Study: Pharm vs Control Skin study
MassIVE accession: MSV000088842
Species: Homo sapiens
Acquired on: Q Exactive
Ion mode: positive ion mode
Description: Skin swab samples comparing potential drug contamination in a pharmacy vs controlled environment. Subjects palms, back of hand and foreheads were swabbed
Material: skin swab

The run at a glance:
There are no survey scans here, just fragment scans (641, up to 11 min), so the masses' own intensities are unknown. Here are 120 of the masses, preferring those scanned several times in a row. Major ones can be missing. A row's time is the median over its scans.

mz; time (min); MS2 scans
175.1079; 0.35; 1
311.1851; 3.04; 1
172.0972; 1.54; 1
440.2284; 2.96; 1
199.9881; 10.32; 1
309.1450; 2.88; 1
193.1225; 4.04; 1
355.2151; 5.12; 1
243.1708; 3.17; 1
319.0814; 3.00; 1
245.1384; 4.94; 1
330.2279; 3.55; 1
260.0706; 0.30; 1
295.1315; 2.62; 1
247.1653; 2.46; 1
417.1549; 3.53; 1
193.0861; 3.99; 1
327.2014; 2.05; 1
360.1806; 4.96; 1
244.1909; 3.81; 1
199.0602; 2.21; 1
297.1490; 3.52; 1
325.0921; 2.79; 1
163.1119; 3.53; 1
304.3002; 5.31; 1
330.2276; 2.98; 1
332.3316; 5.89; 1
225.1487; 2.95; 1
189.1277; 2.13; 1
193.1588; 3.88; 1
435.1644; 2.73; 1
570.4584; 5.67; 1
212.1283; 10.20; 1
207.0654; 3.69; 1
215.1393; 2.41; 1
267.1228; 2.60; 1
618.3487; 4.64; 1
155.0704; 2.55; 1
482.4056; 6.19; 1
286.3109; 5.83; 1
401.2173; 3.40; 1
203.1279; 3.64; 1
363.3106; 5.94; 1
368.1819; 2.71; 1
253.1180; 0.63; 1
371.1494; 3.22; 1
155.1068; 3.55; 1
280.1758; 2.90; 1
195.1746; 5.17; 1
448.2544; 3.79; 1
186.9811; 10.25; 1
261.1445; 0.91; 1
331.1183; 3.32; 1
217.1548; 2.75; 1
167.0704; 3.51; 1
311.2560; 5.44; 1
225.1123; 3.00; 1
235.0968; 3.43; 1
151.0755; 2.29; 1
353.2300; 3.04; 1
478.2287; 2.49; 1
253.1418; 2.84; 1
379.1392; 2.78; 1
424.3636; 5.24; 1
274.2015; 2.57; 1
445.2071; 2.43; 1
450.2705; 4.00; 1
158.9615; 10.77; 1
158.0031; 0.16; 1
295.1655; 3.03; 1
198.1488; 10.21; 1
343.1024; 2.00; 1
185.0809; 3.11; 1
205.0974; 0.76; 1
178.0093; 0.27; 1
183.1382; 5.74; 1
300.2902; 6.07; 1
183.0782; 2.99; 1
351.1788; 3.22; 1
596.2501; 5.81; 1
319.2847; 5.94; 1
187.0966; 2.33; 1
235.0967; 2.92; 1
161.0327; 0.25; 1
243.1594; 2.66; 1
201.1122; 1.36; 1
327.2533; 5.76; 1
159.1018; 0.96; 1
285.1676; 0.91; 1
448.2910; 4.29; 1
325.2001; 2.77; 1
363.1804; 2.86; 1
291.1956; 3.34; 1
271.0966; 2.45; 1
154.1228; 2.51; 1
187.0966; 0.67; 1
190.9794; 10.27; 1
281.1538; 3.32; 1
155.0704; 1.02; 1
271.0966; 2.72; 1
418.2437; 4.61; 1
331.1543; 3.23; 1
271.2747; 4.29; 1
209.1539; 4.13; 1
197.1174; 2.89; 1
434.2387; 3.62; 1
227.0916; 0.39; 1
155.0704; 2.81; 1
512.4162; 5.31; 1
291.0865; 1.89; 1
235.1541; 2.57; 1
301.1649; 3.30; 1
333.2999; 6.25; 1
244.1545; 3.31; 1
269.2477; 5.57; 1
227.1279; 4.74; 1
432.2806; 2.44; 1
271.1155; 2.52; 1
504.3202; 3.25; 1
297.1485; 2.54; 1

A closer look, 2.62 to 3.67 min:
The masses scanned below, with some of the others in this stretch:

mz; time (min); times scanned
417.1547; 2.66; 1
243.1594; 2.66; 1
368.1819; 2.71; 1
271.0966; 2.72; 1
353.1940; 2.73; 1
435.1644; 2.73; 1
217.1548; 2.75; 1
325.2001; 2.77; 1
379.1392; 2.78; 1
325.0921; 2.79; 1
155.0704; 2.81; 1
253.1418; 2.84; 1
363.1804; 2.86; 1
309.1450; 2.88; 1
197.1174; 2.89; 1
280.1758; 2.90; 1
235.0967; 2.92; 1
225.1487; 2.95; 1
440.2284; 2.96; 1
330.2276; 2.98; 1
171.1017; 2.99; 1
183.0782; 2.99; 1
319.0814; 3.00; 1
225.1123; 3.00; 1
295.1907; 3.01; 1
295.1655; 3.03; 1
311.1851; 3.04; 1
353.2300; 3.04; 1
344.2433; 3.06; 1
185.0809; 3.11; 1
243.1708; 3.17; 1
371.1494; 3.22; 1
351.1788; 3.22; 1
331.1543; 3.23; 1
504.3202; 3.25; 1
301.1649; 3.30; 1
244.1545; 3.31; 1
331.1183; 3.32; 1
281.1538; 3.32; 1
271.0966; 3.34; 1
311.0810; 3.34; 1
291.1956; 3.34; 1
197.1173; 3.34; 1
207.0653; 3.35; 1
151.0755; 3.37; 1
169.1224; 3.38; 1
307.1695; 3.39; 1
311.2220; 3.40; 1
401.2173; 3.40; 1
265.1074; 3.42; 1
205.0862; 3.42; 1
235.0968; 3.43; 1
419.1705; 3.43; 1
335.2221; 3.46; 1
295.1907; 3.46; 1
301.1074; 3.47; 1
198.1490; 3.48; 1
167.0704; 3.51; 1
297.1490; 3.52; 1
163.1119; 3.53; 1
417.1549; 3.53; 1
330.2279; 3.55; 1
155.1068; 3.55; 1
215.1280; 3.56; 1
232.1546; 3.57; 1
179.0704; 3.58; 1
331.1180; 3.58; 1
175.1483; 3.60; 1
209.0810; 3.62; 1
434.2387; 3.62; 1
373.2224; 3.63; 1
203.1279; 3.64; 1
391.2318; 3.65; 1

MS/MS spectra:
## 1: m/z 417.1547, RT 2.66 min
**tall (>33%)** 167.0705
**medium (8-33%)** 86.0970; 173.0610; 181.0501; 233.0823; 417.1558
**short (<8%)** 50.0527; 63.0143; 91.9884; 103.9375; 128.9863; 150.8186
Small ions: 167.0705 C9H11O3+, 86.0970 C5H12N+. No confident formula. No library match.

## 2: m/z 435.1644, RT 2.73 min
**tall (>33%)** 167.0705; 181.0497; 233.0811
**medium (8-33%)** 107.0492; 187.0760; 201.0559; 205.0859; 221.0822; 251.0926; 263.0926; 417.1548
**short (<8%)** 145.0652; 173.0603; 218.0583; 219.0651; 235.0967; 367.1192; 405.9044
[M+H]+ of C22H26O9; best candidate, uncertain: Ciwujiatone, COc1cc(C(=O)C2COC(c3cc(OC)c(O)c(OC)c3)C2CO)cc(OC)c1O. Confidence 0.62.
Chance of each structure for C22H26O9 [M+H]+:
- Ciwujiatone, COc1cc(C(=O)C2COC(c3cc(OC)c(O)c(OC)c3)C2CO)cc(OC)c1O 0.62
- not listed 0.38
Peaks:
- 417.1548 = C22H25O8+ (H2O lost)
- 367.1192 = C21H19O6+
- 263.0926 = C14H15O5+
- 251.0926 = C13H15O5+
- 235.0967 = C13H15O4+
- 233.0811 = C13H13O4+
- 219.0651 = C12H11O4+
- 205.0859 = C12H13O3+
- 187.0760 = C12H11O2+
- 181.0497 = C9H9O4+
- 173.0603 = C11H9O2+
- 167.0705 = C9H11O3+
- 145.0652 = C10H9O+
- 107.0492 = C7H7O+

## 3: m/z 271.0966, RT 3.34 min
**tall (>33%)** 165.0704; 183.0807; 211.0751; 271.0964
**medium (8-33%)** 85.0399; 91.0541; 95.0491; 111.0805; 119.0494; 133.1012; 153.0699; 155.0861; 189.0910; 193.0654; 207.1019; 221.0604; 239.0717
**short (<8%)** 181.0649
Ion C16H15O4+, likely [M+H]+ of C16H14O4; structure open. Confidence 0.90. Likely class: Stilbenes.
Chance of each structure for C16H14O4 [M+H]+:
- COc1cc(C=Cc2ccc(O)c(C=O)c2)ccc1O 0.12
- COc1cc(C=Cc2ccc(O)cc2)cc(C=O)c1O (in silico) 0.05
- not listed 0.83
Peaks:
- 271.0964 = C16H15O4+ precursor
- 221.0604 = C15H9O2+
- 211.0751 = C14H11O2+ (C2H4O2 lost)
- 193.0654 = C14H9O+ (C2H6O3 lost)
- 189.0910 = C12H13O2+ (C4H2O2 lost)
- 183.0807 = C13H11O+ (C3H4O3 lost)
- 181.0649 = C13H9O+ (C3H6O3 lost)
- 165.0704 = C13H9+
- 155.0861 = C12H11+
- 153.0699 = C12H9+
- 119.0494 = C8H7O+
- 95.0491 = C6H7O+
- 91.0541 = C7H7+

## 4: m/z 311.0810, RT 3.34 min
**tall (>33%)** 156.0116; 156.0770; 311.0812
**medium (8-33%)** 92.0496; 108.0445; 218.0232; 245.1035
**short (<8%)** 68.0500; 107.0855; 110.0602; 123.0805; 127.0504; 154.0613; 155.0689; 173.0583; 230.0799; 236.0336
Sulfadimethoxine, C12H14N4O4S, [M+H]+, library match (level 2). SMILES COc1cc(NS(=O)(=O)c2ccc(N)cc2)nc(OC)n1 Could also be Sulfadoxine (COc1ncnc(NS(=O)(=O)c2ccc(N)cc2)c1OC).
Peaks:
- 311.0812 = C12H15N4O4S+ precursor
- 245.1035 = C12H13N4O2+ (H2O2S lost)
- 218.0232 = C6H8N3O4S+ (C6H7N lost)
- 156.0770 = C6H10N3O2+
- 156.0116 = C6H6NO2S+
- 154.0613 = C6H8N3O2+
- 127.0504 = C5H7N2O2+
- 110.0602 = C6H8NO+
- 108.0445 = C6H6NO+
- 92.0496 = C6H6N+

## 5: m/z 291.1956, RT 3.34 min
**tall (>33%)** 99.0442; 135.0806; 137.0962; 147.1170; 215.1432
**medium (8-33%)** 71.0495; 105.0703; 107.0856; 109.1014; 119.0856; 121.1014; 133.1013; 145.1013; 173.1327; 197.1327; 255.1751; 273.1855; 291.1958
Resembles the [M+H]+ spectrum of androstanedione (CC12CCC3C(CCC4CC(=O)CCC43C)C1CCC2=O, m/z 289.2162); the precursor differs by +O -CH2. That gives C18H26O3 ([M+H]+). Treat the relationship as a lead only.
Peaks:
- 291.1958 = C18H27O3+ precursor
- 273.1855 = C18H25O2+ (H2O lost)
- 255.1751 = C18H23O+ (2 H2O lost)
- 215.1432 = C15H19O+ (C3H8O2 lost)
- 197.1327 = C15H17+
- 173.1327 = C13H17+
- 147.1170 = C11H15+
- 145.1013 = C11H13+
- 137.0962 = C9H13O+
- 135.0806 = C9H11O+
- 133.1013 = C10H13+
- 121.1014 = C9H13+
- 119.0856 = C9H11+
- 109.1014 = C8H13+
- 107.0856 = C8H11+
- 105.0703 = C8H9+
- 99.0442 = C5H7O2+
- 71.0495 = C4H7O+

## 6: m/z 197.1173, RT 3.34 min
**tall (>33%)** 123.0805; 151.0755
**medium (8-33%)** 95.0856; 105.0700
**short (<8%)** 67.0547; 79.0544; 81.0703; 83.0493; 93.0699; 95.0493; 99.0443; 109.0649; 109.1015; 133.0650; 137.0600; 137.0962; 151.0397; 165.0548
Composition C11H17O3+; not identified further. Confidence 1.00.
Peaks:
- 151.0755 = C9H11O2+ (C2H6O lost)
- 137.0600 = C8H9O2+ (C3H8O lost)
- 133.0650 = C9H9O+
- 123.0805 = C8H11O+ (C3H6O2 lost)
- 105.0700 = C8H9+ (C3H8O3 lost)
- 95.0856 = C7H11+
- 79.0544 = C6H7+

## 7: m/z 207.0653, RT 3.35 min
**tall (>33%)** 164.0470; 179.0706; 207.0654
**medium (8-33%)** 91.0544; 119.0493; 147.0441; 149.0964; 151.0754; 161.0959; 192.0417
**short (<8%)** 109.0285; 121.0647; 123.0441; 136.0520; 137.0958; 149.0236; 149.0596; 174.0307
Composition C11H11O4+; not identified further. Confidence 1.00.
Peaks:
- 207.0654 = C11H11O4+ precursor
- 192.0417 = C10H8O4+•
- 179.0706 = C10H11O3+ (CO lost)
- 174.0307 = C10H6O3+•
- 164.0470 = C9H8O3+•
- 151.0754 = C9H11O2+ (C2O2 lost)
- 149.0596 = C9H9O2+ (C2H2O2 lost)
- 149.0236 = C8H5O3+ (C3H6O lost)
- 147.0441 = C9H7O2+ (C2H4O2 lost)
- 136.0520 = C8H8O2+•
- 123.0441 = C7H7O2+ (C4H4O2 lost)
- 121.0647 = C8H9O+ (C3H2O3 lost)
- 119.0493 = C8H7O+ (C3H4O3 lost)
- 109.0285 = C6H5O2+ (C5H6O2 lost)
- 91.0544 = C7H7+

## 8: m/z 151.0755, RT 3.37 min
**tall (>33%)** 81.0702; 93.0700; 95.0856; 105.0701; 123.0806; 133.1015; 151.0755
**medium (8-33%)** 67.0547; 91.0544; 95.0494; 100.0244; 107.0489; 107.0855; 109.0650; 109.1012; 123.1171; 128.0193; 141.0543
Composition C9H11O2+; not identified further. Confidence 1.00.
Peaks:
- 151.0755 = C9H11O2+ precursor
- 123.0806 = C8H11O+ (CO lost)
- 109.0650 = C7H9O+ (C2H2O lost)
- 107.0855 = C8H11+ (CO2 lost)
- 107.0489 = C7H7O+ (C2H4O lost)
- 105.0701 = C8H9+ (CH2O2 lost)
- 95.0856 = C7H11+ (C2O2 lost)
- 95.0494 = C6H7O+ (C3H4O lost)
- 93.0700 = C7H9+ (C2H2O2 lost)
- 91.0544 = C7H7+ (C2H4O2 lost)
- 81.0702 = C6H9+ (C3H2O2 lost)
- 67.0547 = C5H7+ (C4H4O2 lost)

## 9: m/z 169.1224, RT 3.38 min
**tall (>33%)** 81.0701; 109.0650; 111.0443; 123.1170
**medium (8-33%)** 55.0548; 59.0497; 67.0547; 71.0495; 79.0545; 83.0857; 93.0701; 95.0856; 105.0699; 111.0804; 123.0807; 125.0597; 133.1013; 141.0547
Composition C10H17O2+; not identified further. Confidence 1.00.
Peaks:
- 133.1013 = C10H13+ (2 H2O lost)
- 125.0597 = C7H9O2+ (C3H8 lost)
- 123.1170 = C9H15+ (CH2O2 lost)
- 123.0807 = C8H11O+ (C2H6O lost)
- 111.0804 = C7H11O+ (C3H6O lost)
- 111.0443 = C6H7O2+ (C4H10 lost)
- 109.0650 = C7H9O+ (C3H8O lost)
- 105.0699 = C8H9+
- 95.0856 = C7H11+ (C3H6O2 lost)
- 93.0701 = C7H9+ (C3H8O2 lost)
- 83.0857 = C6H11+ (C4H6O2 lost)
- 81.0701 = C6H9+ (C4H8O2 lost)
- 79.0545 = C6H7+ (C4H10O2 lost)
- 71.0495 = C4H7O+ (C6H10O lost)
- 67.0547 = C5H7+
- 59.0497 = C3H7O+
- 55.0548 = C4H7+

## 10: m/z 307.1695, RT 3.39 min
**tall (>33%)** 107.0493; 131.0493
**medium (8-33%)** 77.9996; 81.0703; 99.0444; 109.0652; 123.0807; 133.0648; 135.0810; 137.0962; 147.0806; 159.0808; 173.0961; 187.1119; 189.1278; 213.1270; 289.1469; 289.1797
Composition C21H23O2+; not identified further. Confidence 0.98.
Peaks:
- 213.1270 = C15H17O+ (C6H6O lost)
- 189.1278 = C13H17O+
- 187.1119 = C13H15O+
- 173.0961 = C12H13O+
- 159.0808 = C11H11O+
- 147.0806 = C10H11O+
- 137.0962 = C9H13O+
- 135.0810 = C9H11O+
- 133.0648 = C9H9O+
- 131.0493 = C9H7O+
- 123.0807 = C8H11O+
- 109.0652 = C7H9O+
- 107.0493 = C7H7O+
- 99.0444 = C5H7O2+
- 81.0703 = C6H9+

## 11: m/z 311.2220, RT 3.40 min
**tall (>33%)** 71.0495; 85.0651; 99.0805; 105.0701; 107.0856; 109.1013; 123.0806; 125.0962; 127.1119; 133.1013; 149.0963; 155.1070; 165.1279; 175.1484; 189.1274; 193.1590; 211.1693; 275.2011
Composition C18H31O4+; not identified further. Confidence 1.00.
Peaks:
- 275.2011 = C18H27O2+ (2 H2O lost)
- 211.1693 = C13H23O2+
- 193.1590 = C13H21O+
- 175.1484 = C13H19+
- 165.1279 = C11H17O+
- 155.1070 = C9H15O2+
- 149.0963 = C10H13O+
- 133.1013 = C10H13+
- 127.1119 = C8H15O+
- 125.0962 = C8H13O+
- 123.0806 = C8H11O+
- 109.1013 = C8H13+
- 107.0856 = C8H11+
- 105.0701 = C8H9+
- 99.0805 = C6H11O+
- 85.0651 = C5H9O+
- 71.0495 = C4H7O+

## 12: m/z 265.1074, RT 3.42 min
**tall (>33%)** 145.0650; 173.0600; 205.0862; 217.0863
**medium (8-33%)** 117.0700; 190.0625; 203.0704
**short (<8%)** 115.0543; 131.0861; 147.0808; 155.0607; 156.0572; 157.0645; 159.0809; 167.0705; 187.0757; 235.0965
Composition C14H17O5+; not identified further. Confidence 1.00.
Peaks:
- 235.0965 = C13H15O4+ (CH2O lost)
- 217.0863 = C13H13O3+ (CH4O2 lost)
- 205.0862 = C12H13O3+ (C2H4O2 lost)
- 203.0704 = C12H11O3+ (C2H6O2 lost)
- 190.0625 = C11H10O3+•
- 173.0600 = C11H9O2+ (C3H8O3 lost)
- 145.0650 = C10H9O+
- 117.0700 = C9H9+

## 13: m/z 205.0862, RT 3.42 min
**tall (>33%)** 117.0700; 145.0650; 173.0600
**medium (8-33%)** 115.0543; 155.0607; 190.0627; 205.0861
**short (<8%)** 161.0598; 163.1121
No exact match. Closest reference: Sinapyl alcohol, COc1cc(C=CCO)cc(OC)c1O ([M+H-H2O]+ 193.0859), shifted by +12.0000 (+C). That gives C12H13O3+. The scaffold is a hypothesis.
Peaks:
- 205.0861 = C12H13O3+ precursor
- 173.0600 = C11H9O2+ (CH4O lost)
- 161.0598 = C10H9O2+ (C2H4O lost)
- 145.0650 = C10H9O+ (C2H4O2 lost)
- 117.0700 = C9H9+ (C3H4O3 lost)
- 115.0543 = C9H7+ (C3H6O3 lost)

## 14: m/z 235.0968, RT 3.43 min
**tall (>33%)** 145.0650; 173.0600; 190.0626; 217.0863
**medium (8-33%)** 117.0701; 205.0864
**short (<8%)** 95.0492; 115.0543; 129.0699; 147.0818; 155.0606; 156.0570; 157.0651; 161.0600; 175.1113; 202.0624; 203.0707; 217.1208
Ion C13H15O4+, likely [M+H]+ of C13H14O4; structure open. Confidence 0.75.
Peaks:
- 217.0863 = C13H13O3+ (H2O lost)
- 205.0864 = C12H13O3+ (CH2O lost)
- 203.0707 = C12H11O3+ (CH4O lost)
- 190.0626 = C11H10O3+•
- 173.0600 = C11H9O2+ (C2H6O2 lost)
- 157.0651 = C11H9O+ (C2H6O3 lost)
- 145.0650 = C10H9O+ (C3H6O3 lost)
- 129.0699 = C10H9+
- 117.0701 = C9H9+
- 115.0543 = C9H7+

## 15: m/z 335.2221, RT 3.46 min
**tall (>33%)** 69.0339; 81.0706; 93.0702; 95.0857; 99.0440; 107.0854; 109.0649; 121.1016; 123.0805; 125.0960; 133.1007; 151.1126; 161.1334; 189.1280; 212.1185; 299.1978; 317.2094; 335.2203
Composition C20H31O4+; not identified further. Confidence 0.99.
Peaks:
- 335.2203 = C20H31O4+ precursor
- 189.1280 = C13H17O+
- 161.1334 = C12H17+
- 151.1126 = C10H15O+
- 133.1007 = C10H13+
- 125.0960 = C8H13O+
- 123.0805 = C8H11O+
- 121.1016 = C9H13+
- 109.0649 = C7H9O+
- 107.0854 = C8H11+
- 99.0440 = C5H7O2+
- 95.0857 = C7H11+
- 93.0702 = C7H9+
- 81.0706 = C6H9+
- 69.0339 = C4H5O+

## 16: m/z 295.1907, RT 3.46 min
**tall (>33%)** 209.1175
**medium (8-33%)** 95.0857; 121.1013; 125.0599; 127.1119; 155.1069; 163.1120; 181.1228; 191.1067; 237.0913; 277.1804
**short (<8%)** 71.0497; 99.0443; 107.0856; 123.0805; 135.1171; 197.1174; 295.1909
Ion C17H27O4+, likely [M+H]+ of C17H26O4; structure open. Confidence 0.87.
Peaks:
- 295.1909 = C17H27O4+ precursor
- 277.1804 = C17H25O3+ (H2O lost)
- 209.1175 = C12H17O3+ (C5H10O lost)
- 197.1174 = C11H17O3+ (C6H10O lost)
- 191.1067 = C12H15O2+
- 181.1228 = C11H17O2+
- 163.1120 = C11H15O+
- 155.1069 = C9H15O2+
- 135.1171 = C10H15+
- 127.1119 = C8H15O+
- 125.0599 = C7H9O2+
- 123.0805 = C8H11O+
- 121.1013 = C9H13+
- 107.0856 = C8H11+
- 99.0443 = C5H7O2+
- 95.0857 = C7H11+
- 71.0497 = C4H7O+

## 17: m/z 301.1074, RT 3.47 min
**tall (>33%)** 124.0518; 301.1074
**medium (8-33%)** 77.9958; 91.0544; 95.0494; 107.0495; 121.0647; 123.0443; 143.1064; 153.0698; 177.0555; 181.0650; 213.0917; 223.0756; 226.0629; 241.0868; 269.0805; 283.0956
Ion C17H17O5+, likely [M+H]+ of C17H16O5; structure open. Confidence 0.74. Likely class: Stilbenes.
Peaks:
- 301.1074 = C17H17O5+ precursor
- 269.0805 = C16H13O4+ (CH4O lost)
- 241.0868 = C15H13O3+ (C2H4O2 lost)
- 226.0629 = C14H10O3+•
- 223.0756 = C15H11O2+ (C2H6O3 lost)
- 213.0917 = C14H13O2+ (C3H4O3 lost)
- 181.0650 = C13H9O+
- 177.0555 = C10H9O3+
- 153.0698 = C12H9+
- 124.0518 = C7H8O2+•
- 123.0443 = C7H7O2+
- 121.0647 = C8H9O+
- 107.0495 = C7H7O+
- 95.0494 = C6H7O+
- 91.0544 = C7H7+

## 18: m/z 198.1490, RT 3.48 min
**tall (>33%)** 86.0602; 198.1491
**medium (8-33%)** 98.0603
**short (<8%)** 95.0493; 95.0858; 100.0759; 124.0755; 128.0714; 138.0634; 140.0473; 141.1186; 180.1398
Composition C11H20NO2+; not identified further. Confidence 1.00. Likely class: Pyrrolidines.
Peaks:
- 198.1491 = C11H20NO2+ precursor
- 100.0759 = C5H10NO+ (C6H10O lost)
- 98.0603 = C5H8NO+
- 95.0858 = C7H11+
- 86.0602 = C4H8NO+

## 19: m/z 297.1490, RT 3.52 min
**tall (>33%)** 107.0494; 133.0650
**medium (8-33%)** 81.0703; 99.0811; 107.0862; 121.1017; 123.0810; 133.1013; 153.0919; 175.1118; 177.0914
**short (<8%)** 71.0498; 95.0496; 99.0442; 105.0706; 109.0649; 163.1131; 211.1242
Composition C19H21O3+; not identified further. Confidence 1.00.
Peaks:
- 177.0914 = C11H13O2+
- 175.1118 = C12H15O+
- 153.0919 = C9H13O2+
- 133.1013 = C10H13+
- 133.0650 = C9H9O+
- 123.0810 = C8H11O+
- 121.1017 = C9H13+
- 109.0649 = C7H9O+
- 107.0862 = C8H11+
- 107.0494 = C7H7O+
- 105.0706 = C8H9+
- 99.0811 = C6H11O+
- 99.0442 = C5H7O2+
- 95.0496 = C6H7O+
- 81.0703 = C6H9+
- 71.0498 = C4H7O+

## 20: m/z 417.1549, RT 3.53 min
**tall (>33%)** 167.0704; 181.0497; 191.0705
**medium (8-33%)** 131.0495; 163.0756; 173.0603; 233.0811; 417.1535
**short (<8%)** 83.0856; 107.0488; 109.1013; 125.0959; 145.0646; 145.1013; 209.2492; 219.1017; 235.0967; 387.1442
Composition C22H25O8+; not identified further. Confidence 1.00. Likely class: Furanoid lignans.
Peaks:
- 417.1535 = C22H25O8+ precursor
- 387.1442 = C21H23O7+ (CH2O lost)
- 235.0967 = C13H15O4+
- 233.0811 = C13H13O4+
- 219.1017 = C13H15O3+
- 191.0705 = C11H11O3+
- 181.0497 = C9H9O4+
- 173.0603 = C11H9O2+
- 167.0704 = C9H11O3+
- 163.0756 = C10H11O2+
- 145.1013 = C11H13+
- 145.0646 = C10H9O+
- 131.0495 = C9H7O+
- 125.0959 = C8H13O+
- 109.1013 = C8H13+
- 107.0488 = C7H7O+
- 83.0856 = C6H11+

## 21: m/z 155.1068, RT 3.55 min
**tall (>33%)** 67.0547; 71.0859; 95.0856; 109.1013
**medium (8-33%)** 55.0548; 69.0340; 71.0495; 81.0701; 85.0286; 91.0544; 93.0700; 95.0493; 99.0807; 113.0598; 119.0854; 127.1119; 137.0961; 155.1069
Composition C9H15O2+; not identified further. Confidence 1.00.
Chance of each structure:
- 5-pentyl-3H-furan-2-one, CCCCCC1=CCC(=O)O1 as [M+H]+ 0.10
- 4-oxononanoic acid, CCCCCC(=O)CCC(=O)O as [M+H-H2O]+ 0.06
- not listed 0.84
Peaks:
- 155.1069 = C9H15O2+ precursor
- 137.0961 = C9H13O+ (H2O lost)
- 127.1119 = C8H15O+ (CO lost)
- 119.0854 = C9H11+ (2 H2O lost)
- 113.0598 = C6H9O2+ (C3H6 lost)
- 109.1013 = C8H13+ (CH2O2 lost)
- 99.0807 = C6H11O+ (C3H4O lost)
- 95.0856 = C7H11+ (C2H4O2 lost)
- 95.0493 = C6H7O+ (C3H8O lost)
- 93.0700 = C7H9+ (C2H6O2 lost)
- 91.0544 = C7H7+
- 85.0286 = C4H5O2+ (C5H10 lost)
- 81.0701 = C6H9+ (C3H6O2 lost)
- 71.0859 = C5H11+ (C4H4O2 lost)
- 71.0495 = C4H7O+ (C5H8O lost)
- 69.0340 = C4H5O+ (C5H10O lost)
- 67.0547 = C5H7+ (C4H8O2 lost)
- 55.0548 = C4H7+

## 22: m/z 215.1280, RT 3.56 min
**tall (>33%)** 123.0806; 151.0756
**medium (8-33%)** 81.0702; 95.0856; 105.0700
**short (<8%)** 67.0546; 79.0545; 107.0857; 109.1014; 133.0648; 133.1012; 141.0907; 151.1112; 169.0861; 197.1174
Composition C11H19O4+; not identified further. Confidence 1.00. Likely class: Fatty Acyls.
Peaks:
- 197.1174 = C11H17O3+ (H2O lost)
- 169.0861 = C9H13O3+ (C2H6O lost)
- 151.0756 = C9H11O2+
- 141.0907 = C8H13O2+ (C3H6O2 lost)
- 133.1012 = C10H13+
- 133.0648 = C9H9O+
- 123.0806 = C8H11O+ (C3H8O3 lost)
- 109.1014 = C8H13+
- 105.0700 = C8H9+
- 95.0856 = C7H11+
- 81.0702 = C6H9+
- 79.0545 = C6H7+

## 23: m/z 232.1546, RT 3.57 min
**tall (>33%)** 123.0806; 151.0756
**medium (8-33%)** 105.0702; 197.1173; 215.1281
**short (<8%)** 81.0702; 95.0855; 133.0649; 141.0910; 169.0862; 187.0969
Composition C11H22NO4+; not identified further. Confidence 1.00.
Peaks:
- 215.1281 = C11H19O4+ (NH3 lost)
- 197.1173 = C11H17O3+ (H2O + NH3 lost)
- 187.0969 = C9H15O4+ (C2H7N lost)
- 169.0862 = C9H13O3+
- 151.0756 = C9H11O2+
- 141.0910 = C8H13O2+ (C3H9NO2 lost)
- 123.0806 = C8H11O+
- 105.0702 = C8H9+
- 95.0855 = C7H11+
- 81.0702 = C6H9+

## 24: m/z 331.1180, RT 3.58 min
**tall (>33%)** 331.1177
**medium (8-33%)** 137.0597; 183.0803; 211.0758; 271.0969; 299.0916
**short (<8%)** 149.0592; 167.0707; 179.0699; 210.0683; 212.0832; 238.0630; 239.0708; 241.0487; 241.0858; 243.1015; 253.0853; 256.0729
Tentative composition C18H19O6+. Confidence 0.86.
Chance of each structure for C18H18O6 [M+H]+:
- COc1c2c(c(C=O)c3c(COC(C)=O)coc13)C(C)C(O)C=C2 0.14
- COc1cc(O)c2c(O)c3c(cc2c1)CC(C)(OC(C)=O)CC3=O 0.05
- COc1c2c(c(C=O)c3c(COC(C)=O)coc13)C(CO)CC=C2 (in silico) 0.03
- COc1cccc2c(O)c3c(c(O)c12)CC(COC(C)=O)CC3=O 0.03
- not listed 0.75
Peaks:
- 331.1177 = C18H19O6+ precursor
- 299.0916 = C17H15O5+ (CH4O lost)
- 271.0969 = C16H15O4+ (C2H4O2 lost)
- 256.0729 = C15H12O4+•
- 253.0853 = C16H13O3+ (C2H6O3 lost)
- 243.1015 = C15H15O3+ (C3H4O3 lost)
- 241.0858 = C15H13O3+ (C3H6O3 lost)
- 239.0708 = C15H11O3+ (C3H8O3 lost)
- 238.0630 = C15H10O3+•
- 212.0832 = C14H12O2+•
- 211.0758 = C14H11O2+
- 210.0683 = C14H10O2+•
- 183.0803 = C13H11O+
- 179.0699 = C10H11O3+
- 167.0707 = C9H11O3+
- 149.0592 = C9H9O2+
- 137.0597 = C8H9O2+

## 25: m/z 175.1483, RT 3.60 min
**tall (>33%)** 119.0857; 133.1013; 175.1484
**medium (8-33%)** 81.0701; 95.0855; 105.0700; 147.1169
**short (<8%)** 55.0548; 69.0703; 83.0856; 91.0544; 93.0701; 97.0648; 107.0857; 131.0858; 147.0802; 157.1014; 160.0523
Composition C13H19+; not identified further. Confidence 1.00.
Chance of each structure for C13H20O [M+H-H2O]+:
- 2,5,5-trimethyl-1,3,6,7-tetrahydronaphthalen-2-ol, CC1(O)CC=C2C(=CCCC2(C)C)C1 0.12
- CC1=CC2=CC(O)CC(C)(C)C2CC1 (in silico) 0.03
- not listed 0.85
Peaks:
- 175.1484 = C13H19+ precursor
- 147.1169 = C11H15+ (C2H4 lost)
- 133.1013 = C10H13+ (C3H6 lost)
- 119.0857 = C9H11+ (C4H8 lost)
- 107.0857 = C8H11+ (C5H8 lost)
- 105.0700 = C8H9+ (C5H10 lost)
- 95.0855 = C7H11+ (C6H8 lost)
- 93.0701 = C7H9+ (C6H10 lost)
- 91.0544 = C7H7+ (C6H12 lost)
- 83.0856 = C6H11+ (C7H8 lost)
- 81.0701 = C6H9+ (C7H10 lost)
- 69.0703 = C5H9+
- 55.0548 = C4H7+

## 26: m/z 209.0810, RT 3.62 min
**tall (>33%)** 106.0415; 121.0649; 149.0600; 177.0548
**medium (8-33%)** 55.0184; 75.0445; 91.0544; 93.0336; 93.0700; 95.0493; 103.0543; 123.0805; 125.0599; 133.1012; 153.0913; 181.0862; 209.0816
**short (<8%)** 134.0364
Composition C11H13O4+; not identified further. Confidence 1.00.
Peaks:
- 209.0816 = C11H13O4+ precursor
- 181.0862 = C10H13O3+ (CO lost)
- 177.0548 = C10H9O3+ (CH4O lost)
- 153.0913 = C9H13O2+ (C2O2 lost)
- 149.0600 = C9H9O2+ (C2H4O2 lost)
- 125.0599 = C7H9O2+ (C4H4O2 lost)
- 123.0805 = C8H11O+ (C3H2O3 lost)
- 121.0649 = C8H9O+ (C3H4O3 lost)
- 106.0415 = C7H6O+•
- 103.0543 = C8H7+
- 95.0493 = C6H7O+
- 93.0700 = C7H9+
- 93.0336 = C6H5O+
- 91.0544 = C7H7+
- 75.0445 = C3H7O2+
- 55.0184 = C3H3O+

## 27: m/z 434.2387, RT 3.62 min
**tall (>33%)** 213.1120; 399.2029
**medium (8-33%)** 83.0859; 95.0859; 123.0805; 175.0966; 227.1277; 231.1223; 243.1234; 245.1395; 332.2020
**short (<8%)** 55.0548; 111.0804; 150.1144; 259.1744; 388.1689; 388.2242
Ion C20H36NO9+, likely [M+NH4]+ of C20H32O9; structure open. Confidence 0.93.
Peaks:
- 399.2029 = C20H31O8+ (H2O + NH3 lost)
- 245.1395 = C12H21O5+
- 243.1234 = C12H19O5+
- 231.1223 = C11H19O5+
- 227.1277 = C12H19O4+
- 213.1120 = C11H17O4+
- 175.0966 = C8H15O4+
- 123.0805 = C8H11O+
- 111.0804 = C7H11O+
- 95.0859 = C7H11+
- 83.0859 = C6H11+
- 55.0548 = C4H7+

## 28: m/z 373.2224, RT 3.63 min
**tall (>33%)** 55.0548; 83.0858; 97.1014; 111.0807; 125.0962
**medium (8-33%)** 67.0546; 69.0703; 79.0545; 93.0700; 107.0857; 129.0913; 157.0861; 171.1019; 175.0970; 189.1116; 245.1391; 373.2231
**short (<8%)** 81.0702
Tentative composition C19H33O7+. Confidence 0.88.
Peaks:
- 373.2231 = C19H33O7+ precursor
- 245.1391 = C12H21O5+
- 189.1116 = C9H17O4+
- 175.0970 = C8H15O4+
- 171.1019 = C9H15O3+
- 157.0861 = C8H13O3+
- 129.0913 = C7H13O2+
- 125.0962 = C8H13O+
- 111.0807 = C7H11O+
- 107.0857 = C8H11+
- 97.1014 = C7H13+
- 93.0700 = C7H9+
- 83.0858 = C6H11+
- 81.0702 = C6H9+
- 79.0545 = C6H7+
- 69.0703 = C5H9+
- 67.0546 = C5H7+
- 55.0548 = C4H7+

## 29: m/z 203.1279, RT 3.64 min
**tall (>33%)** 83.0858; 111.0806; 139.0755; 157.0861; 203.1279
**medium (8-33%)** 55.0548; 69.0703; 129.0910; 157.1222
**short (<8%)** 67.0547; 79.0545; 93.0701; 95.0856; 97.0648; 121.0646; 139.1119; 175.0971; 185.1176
Composition C10H19O4+; not identified further. Confidence 1.00. Likely class: Fatty Acyls.
Peaks:
- 203.1279 = C10H19O4+ precursor
- 185.1176 = C10H17O3+ (H2O lost)
- 175.0971 = C8H15O4+ (C2H4 lost)
- 157.1222 = C9H17O2+ (CH2O2 lost)
- 157.0861 = C8H13O3+ (C2H6O lost)
- 139.0755 = C8H11O2+
- 129.0910 = C7H13O2+ (C3H6O2 lost)
- 121.0646 = C8H9O+
- 111.0806 = C7H11O+ (C3H8O3 lost)
- 95.0856 = C7H11+
- 93.0701 = C7H9+
- 83.0858 = C6H11+
- 69.0703 = C5H9+
- 55.0548 = C4H7+

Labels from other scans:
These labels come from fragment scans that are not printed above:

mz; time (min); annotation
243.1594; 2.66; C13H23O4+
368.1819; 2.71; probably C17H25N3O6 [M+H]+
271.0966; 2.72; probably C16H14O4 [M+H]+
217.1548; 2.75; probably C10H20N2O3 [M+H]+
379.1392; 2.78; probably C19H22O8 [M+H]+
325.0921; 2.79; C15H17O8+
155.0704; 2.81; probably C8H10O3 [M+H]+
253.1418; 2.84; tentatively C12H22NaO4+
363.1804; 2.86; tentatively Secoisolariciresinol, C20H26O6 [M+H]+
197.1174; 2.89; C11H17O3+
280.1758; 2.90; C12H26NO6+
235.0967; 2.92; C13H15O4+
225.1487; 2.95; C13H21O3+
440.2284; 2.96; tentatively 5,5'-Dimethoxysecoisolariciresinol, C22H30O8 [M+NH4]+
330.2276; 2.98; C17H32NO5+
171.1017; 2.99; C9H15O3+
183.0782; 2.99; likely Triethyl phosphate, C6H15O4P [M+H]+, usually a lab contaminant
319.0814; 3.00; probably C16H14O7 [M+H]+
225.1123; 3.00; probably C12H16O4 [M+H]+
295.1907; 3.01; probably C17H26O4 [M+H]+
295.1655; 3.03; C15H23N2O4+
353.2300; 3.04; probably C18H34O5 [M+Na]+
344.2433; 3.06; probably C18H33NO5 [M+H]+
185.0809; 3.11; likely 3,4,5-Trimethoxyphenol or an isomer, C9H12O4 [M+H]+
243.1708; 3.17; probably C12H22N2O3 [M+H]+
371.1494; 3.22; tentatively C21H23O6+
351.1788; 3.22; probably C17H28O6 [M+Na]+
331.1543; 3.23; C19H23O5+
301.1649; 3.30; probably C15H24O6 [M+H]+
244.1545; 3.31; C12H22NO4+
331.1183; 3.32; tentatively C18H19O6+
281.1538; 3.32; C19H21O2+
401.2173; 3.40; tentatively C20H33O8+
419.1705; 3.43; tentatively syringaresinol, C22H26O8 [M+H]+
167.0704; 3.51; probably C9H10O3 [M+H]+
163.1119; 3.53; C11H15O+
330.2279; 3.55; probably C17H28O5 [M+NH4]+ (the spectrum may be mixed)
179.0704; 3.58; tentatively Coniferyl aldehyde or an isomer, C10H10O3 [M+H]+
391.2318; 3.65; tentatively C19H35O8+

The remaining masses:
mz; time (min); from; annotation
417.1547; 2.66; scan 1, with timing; probably [M+H-H2O]+ of the molecule that gives 435.1644 (tentatively Ciwujiatone)
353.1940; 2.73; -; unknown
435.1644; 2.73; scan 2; tentatively Ciwujiatone, C22H26O9 [M+H]+
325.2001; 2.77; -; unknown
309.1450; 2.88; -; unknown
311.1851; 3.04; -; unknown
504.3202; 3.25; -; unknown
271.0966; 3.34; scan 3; probably C16H14O4 [M+H]+
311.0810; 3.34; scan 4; putatively Sulfadimethoxine or an isomer, C12H14N4O4S [M+H]+, often an added standard
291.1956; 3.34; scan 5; probably C18H26O3 [M+H]+
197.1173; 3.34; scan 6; C11H17O3+
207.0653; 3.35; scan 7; C11H11O4+
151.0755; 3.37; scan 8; C9H11O2+
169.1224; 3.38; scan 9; C10H17O2+
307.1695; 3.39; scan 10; C21H23O2+
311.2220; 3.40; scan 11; C18H31O4+
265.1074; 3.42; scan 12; C14H17O5+
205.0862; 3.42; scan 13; C12H13O3+
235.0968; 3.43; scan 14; probably C13H14O4 [M+H]+
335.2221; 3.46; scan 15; C20H31O4+
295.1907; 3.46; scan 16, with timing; probably [M+H-H2O]+ of the molecule that gives 330.2279 (C17H28O5)
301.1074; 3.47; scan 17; probably C17H16O5 [M+H]+
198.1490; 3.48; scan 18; C11H20NO2+
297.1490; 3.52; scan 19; C19H21O3+
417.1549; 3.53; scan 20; C22H25O8+
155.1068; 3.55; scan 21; C9H15O2+
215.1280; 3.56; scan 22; C11H19O4+
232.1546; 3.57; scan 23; C11H22NO4+
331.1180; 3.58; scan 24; tentatively C18H19O6+
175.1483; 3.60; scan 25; C13H19+
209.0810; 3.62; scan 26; C11H13O4+
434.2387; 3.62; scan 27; probably C20H32O9 [M+NH4]+
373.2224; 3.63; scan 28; tentatively C19H33O7+
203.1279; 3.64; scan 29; C10H19O4+

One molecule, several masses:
- At 2.73 min, 2 masses probably come from one molecule, tentatively Ciwujiatone (C22H26O9): 435.1644 [M+H]+ and 417.1547 [M+H-H2O]+.
- At 3.55 min, 2 masses probably come from one molecule, C17H28O5: 330.2279 [M+NH4]+ and 295.1907 [M+H-H2O]+.